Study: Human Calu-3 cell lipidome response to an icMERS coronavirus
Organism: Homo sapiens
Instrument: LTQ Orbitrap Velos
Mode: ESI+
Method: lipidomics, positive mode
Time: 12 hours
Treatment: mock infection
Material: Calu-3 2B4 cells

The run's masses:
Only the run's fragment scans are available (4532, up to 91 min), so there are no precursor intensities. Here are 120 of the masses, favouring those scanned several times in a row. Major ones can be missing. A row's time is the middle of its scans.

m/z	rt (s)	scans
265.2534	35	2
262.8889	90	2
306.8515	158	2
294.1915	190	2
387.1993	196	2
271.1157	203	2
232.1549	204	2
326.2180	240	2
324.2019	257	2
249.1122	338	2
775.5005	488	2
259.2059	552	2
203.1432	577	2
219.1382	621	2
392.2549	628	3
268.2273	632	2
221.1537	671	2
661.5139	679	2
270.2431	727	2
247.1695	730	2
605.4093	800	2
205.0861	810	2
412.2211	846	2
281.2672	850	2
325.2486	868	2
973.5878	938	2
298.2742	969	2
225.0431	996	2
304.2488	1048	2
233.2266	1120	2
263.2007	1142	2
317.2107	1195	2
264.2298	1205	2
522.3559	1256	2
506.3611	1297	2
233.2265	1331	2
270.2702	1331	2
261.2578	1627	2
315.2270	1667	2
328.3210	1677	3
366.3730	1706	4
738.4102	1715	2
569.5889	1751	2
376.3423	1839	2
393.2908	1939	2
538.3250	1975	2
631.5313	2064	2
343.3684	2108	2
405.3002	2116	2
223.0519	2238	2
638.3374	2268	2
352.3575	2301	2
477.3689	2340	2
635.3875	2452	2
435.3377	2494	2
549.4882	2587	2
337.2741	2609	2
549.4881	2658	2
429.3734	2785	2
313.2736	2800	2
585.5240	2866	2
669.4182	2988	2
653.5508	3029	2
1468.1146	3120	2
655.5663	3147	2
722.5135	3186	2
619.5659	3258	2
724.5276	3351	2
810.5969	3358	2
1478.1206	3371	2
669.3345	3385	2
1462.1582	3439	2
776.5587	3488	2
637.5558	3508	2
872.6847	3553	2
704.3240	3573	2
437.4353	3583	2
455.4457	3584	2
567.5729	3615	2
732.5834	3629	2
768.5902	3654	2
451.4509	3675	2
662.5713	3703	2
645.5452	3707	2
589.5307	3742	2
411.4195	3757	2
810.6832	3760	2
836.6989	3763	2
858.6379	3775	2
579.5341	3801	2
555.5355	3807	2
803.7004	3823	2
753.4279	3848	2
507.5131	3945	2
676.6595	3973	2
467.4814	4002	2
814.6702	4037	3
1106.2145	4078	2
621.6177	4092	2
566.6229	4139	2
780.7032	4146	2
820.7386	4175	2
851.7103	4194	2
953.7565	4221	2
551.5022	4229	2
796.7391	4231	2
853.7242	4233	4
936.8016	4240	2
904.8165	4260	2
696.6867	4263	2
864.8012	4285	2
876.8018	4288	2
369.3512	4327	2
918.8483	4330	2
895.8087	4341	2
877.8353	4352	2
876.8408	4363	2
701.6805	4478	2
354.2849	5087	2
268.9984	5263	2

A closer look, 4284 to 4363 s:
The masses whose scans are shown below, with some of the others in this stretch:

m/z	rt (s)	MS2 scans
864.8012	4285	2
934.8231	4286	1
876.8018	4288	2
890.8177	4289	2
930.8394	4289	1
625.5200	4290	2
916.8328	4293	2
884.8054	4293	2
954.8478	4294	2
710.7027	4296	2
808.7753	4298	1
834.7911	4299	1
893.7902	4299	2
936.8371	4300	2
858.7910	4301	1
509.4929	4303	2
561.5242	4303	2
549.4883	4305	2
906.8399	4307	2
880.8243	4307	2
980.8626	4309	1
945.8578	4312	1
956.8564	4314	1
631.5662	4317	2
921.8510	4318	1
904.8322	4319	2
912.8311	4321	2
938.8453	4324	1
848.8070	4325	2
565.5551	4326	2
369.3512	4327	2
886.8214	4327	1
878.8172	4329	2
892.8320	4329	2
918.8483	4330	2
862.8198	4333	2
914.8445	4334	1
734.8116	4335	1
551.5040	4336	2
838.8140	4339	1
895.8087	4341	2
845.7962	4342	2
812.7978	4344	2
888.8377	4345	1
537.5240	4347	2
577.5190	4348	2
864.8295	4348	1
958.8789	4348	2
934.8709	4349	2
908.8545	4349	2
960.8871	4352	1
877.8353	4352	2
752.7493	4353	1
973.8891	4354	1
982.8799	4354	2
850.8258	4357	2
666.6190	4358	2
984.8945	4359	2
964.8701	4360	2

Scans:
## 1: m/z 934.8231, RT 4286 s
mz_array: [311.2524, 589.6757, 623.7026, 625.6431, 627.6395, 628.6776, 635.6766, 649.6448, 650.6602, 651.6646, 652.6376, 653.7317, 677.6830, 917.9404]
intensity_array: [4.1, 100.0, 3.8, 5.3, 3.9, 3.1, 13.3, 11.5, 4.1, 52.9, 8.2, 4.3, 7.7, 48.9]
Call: Tentative composition C61H108NO5+. A better scan would help confirm this.

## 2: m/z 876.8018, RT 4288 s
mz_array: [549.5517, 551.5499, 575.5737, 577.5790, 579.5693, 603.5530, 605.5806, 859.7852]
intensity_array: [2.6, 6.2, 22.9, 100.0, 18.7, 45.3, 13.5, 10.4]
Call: Ion formula C55H106NO6+; adduct and structure open. A better scan would help confirm this.

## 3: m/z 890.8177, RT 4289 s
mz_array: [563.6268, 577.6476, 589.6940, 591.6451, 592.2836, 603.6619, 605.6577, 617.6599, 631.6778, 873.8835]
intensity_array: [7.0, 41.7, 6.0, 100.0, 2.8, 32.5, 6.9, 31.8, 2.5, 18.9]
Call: Tentative composition C56H108NO6+. (p = 0.57).
Assigned peaks: m/z 591.6451 C41H83O+; m/z 617.6599 C43H85O+

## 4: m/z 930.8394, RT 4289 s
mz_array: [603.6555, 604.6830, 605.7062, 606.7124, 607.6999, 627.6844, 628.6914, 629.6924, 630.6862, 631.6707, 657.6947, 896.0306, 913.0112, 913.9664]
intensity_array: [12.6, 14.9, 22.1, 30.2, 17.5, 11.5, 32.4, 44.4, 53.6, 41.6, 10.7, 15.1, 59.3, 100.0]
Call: Tentative composition C59H110NO6+. The selected precursor is its M+2 isotope peak.

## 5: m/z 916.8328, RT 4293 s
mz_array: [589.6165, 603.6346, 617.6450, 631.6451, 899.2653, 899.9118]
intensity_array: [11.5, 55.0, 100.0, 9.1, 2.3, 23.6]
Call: Tentative composition C58H110NO6+.

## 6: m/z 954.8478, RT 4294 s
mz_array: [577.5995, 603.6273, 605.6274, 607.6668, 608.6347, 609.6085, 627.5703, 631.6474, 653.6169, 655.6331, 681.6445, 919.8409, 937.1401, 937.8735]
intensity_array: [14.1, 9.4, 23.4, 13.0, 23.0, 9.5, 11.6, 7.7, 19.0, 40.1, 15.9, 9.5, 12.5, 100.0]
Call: Tentative composition C61H112NO6+.

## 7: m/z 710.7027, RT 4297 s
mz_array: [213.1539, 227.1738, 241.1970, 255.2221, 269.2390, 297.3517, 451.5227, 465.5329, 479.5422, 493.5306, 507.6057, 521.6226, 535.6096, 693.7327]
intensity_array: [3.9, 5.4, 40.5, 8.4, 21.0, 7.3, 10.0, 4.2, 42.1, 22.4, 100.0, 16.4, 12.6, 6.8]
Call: Tentative composition C45H92NO4+. A better scan would help confirm this.

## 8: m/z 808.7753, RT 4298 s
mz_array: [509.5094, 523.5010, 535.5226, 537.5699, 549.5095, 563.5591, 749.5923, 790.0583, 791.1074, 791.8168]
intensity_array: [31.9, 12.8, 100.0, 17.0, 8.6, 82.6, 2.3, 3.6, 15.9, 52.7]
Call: Tentative composition C51H102NO5+. Much of the strong signal is not assigned to this ion.

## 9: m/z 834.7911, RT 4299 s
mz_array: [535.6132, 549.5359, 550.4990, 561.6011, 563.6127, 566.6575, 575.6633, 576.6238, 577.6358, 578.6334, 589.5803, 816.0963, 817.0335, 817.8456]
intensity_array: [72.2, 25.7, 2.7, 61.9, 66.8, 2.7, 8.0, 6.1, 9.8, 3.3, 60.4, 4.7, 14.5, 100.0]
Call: Tentative composition C53H104NO5+.

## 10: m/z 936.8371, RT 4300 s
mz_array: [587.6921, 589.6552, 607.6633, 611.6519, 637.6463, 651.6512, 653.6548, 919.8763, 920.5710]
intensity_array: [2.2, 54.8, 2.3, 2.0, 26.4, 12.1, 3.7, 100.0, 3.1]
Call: Tentative composition C61H110NO5+. A better scan would help confirm this.

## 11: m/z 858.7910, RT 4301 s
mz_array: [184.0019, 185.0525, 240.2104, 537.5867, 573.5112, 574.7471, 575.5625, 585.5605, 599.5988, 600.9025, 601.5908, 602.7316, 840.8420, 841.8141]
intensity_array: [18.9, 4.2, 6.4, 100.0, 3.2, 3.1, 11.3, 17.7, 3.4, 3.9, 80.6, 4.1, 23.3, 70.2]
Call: Tentative composition C55H104NO5+. (p = 0.55).
Assigned peaks: m/z 585.5605 C40H73O2+; m/z 601.5908 C41H77O2+

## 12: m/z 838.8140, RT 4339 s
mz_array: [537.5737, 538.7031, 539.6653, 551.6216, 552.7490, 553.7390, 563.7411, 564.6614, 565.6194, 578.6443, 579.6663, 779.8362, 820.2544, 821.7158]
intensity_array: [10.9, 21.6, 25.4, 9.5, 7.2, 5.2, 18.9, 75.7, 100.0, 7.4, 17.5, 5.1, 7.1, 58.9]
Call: Tentative composition C53H106NO5+. The selected precursor is its M+2 isotope peak.

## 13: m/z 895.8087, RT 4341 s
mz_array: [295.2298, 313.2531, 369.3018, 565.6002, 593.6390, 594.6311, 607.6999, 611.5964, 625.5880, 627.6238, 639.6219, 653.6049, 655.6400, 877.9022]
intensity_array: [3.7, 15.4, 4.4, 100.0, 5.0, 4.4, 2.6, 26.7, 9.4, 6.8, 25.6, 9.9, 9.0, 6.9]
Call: Ion formula C59H107O5+; adduct and structure open. A better scan would help confirm this. Much of the strong signal is not assigned to this ion.

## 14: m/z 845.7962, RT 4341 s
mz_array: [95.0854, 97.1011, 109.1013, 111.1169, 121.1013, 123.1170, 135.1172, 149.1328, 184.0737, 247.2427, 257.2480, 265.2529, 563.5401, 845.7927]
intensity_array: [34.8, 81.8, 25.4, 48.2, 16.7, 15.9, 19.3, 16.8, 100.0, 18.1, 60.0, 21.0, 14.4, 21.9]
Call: By mass alone: 149.1328 C11H17+, 135.1172 C10H15+, 123.1170 C9H15+, 121.1013 C9H13+, 111.1169 C8H15+, 109.1013 C8H13+, 97.1011 C7H13+, 95.0854 C7H11+.

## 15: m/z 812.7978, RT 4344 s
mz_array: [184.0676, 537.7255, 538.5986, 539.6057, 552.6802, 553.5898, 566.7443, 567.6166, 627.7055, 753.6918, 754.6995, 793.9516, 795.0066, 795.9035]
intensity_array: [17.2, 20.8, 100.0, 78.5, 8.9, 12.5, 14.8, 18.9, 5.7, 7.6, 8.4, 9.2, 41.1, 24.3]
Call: Tentative composition C51H104NO5+. The selected precursor is its M+2 isotope peak.

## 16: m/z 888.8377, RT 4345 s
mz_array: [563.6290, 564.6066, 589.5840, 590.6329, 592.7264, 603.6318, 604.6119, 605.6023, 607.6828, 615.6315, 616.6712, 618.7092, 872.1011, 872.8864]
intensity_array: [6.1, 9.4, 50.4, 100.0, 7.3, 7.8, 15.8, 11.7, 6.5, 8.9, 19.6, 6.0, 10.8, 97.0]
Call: Tentative composition C57H110NO5+. A better scan would help confirm this.

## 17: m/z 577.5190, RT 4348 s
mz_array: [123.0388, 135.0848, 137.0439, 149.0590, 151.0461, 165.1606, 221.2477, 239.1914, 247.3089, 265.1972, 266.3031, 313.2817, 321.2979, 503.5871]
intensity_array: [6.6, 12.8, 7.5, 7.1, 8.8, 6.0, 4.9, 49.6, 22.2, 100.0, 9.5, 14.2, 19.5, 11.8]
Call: Tentative composition C37H69O4+. A better scan would help confirm this.

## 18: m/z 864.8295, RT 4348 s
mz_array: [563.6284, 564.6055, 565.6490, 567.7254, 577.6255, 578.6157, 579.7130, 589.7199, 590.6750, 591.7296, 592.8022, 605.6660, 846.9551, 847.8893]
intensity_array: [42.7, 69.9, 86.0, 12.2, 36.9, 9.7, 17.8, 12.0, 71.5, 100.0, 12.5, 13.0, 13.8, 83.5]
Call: Tentative composition C55H108NO5+. The selected precursor is its M+2 isotope peak.

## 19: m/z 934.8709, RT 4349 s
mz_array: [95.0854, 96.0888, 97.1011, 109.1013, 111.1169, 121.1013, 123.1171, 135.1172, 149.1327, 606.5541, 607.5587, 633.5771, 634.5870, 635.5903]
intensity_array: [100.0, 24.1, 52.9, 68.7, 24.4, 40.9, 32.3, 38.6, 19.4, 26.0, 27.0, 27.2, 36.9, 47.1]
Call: Tentative composition C59H114NO6+.

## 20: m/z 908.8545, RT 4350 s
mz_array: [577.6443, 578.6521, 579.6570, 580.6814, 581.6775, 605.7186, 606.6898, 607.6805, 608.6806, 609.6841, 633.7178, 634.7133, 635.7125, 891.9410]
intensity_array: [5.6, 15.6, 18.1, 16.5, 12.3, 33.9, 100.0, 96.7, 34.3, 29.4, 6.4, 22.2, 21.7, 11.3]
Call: Tentative composition C57H112NO6+. The selected precursor is its M+2 isotope peak.

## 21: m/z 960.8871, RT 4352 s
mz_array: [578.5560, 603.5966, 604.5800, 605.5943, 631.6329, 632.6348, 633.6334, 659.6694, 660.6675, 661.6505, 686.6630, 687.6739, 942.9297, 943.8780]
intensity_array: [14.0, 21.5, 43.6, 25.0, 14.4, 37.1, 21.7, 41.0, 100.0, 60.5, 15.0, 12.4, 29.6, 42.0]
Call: Ion formula C61H116NO6+; adduct and structure open. (p = 0.95) Likely class: Glycerolipids. The selected precursor is its M+2 isotope peak.

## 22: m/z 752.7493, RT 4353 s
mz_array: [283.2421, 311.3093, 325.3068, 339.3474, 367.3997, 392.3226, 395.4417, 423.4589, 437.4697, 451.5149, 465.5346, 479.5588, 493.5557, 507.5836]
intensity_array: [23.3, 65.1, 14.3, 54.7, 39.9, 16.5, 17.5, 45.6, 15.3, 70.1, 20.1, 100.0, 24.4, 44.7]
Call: Tentative composition C48H98NO4+.

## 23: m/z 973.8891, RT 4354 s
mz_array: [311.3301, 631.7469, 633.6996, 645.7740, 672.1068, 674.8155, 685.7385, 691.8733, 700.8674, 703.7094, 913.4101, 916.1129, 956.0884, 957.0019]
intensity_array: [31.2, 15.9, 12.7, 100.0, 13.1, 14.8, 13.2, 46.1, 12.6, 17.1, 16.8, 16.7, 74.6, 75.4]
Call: Tentative composition C61H117N2O6+. This ion alone may not settle the call.

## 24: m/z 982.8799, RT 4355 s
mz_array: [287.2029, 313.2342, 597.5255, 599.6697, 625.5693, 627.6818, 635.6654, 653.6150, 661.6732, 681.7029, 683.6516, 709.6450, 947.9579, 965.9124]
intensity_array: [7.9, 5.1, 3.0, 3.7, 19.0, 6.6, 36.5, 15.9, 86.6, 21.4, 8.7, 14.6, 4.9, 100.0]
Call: Tentative composition C63H116NO6+.

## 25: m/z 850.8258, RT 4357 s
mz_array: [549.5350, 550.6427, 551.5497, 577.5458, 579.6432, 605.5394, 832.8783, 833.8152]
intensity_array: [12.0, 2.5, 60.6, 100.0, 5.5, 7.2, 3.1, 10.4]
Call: Tentative composition C54H108NO5+. A better scan would help confirm this. (p = 0.79).
Assigned peaks: m/z 579.6432 C40H83O+

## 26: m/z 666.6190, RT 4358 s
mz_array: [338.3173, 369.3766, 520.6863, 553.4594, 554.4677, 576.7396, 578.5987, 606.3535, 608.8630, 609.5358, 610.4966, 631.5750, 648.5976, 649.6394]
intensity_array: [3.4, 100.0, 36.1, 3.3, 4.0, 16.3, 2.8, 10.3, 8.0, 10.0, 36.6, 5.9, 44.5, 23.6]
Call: Tentative composition C45H80NO2+. A better scan would help confirm this.

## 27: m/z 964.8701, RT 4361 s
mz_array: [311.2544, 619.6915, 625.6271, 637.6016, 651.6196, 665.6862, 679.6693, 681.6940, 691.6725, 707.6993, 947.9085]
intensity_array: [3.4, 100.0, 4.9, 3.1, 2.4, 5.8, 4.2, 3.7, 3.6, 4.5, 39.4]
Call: Tentative composition C63H114NO5+. A better scan would help confirm this.

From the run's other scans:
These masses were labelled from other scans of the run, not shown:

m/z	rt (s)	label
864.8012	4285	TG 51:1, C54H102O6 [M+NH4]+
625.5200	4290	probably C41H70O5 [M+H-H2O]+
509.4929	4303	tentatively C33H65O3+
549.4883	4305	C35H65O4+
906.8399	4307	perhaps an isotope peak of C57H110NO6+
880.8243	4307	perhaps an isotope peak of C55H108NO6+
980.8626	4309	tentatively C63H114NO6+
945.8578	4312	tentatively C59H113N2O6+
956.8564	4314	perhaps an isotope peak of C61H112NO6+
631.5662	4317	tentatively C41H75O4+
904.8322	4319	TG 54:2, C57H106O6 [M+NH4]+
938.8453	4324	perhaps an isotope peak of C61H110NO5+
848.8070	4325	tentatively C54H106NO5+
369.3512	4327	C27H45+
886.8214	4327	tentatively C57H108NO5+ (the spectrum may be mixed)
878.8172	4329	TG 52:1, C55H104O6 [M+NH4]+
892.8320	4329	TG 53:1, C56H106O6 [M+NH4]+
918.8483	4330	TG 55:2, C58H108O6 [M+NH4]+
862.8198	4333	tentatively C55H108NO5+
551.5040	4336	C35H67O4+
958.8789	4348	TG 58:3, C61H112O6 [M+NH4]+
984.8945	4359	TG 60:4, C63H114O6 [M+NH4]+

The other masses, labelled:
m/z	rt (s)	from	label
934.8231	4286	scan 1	tentatively C61H108NO5+
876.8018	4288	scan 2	probably C55H106NO6+
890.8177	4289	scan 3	tentatively C56H108NO6+
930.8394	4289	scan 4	perhaps an isotope peak of C59H110NO6+
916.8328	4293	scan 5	tentatively C58H110NO6+
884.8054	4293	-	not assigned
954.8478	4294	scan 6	tentatively C61H112NO6+
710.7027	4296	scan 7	tentatively C45H92NO4+
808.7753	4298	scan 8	tentatively C51H102NO5+ (the spectrum may be mixed)
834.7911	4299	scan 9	tentatively C53H104NO5+
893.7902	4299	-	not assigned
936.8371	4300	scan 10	tentatively C61H110NO5+
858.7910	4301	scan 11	tentatively C55H104NO5+
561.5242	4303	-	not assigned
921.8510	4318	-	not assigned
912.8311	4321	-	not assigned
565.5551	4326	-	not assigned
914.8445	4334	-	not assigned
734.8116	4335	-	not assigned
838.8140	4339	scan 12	perhaps an isotope peak of C53H106NO5+
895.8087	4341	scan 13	probably C59H107O5+ (the spectrum may be mixed)
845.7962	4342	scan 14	not assigned
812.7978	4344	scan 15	perhaps an isotope peak of C51H104NO5+
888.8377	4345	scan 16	tentatively C57H110NO5+
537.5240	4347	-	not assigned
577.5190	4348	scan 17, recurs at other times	tentatively C37H69O4+ (perhaps background, or a peak's tail)
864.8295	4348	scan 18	perhaps an isotope peak of C55H108NO5+
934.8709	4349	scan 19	perhaps an isotope peak of C59H114NO6+
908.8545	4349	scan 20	perhaps an isotope peak of C57H112NO6+
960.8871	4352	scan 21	perhaps an isotope peak of C61H116NO6+
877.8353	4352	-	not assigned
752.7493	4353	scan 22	tentatively C48H98NO4+
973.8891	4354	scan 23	tentatively C61H117N2O6+
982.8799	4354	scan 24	tentatively C63H116NO6+
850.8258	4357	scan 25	tentatively C54H108NO5+
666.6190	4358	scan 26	tentatively C45H80NO2+
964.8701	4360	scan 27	tentatively C63H114NO5+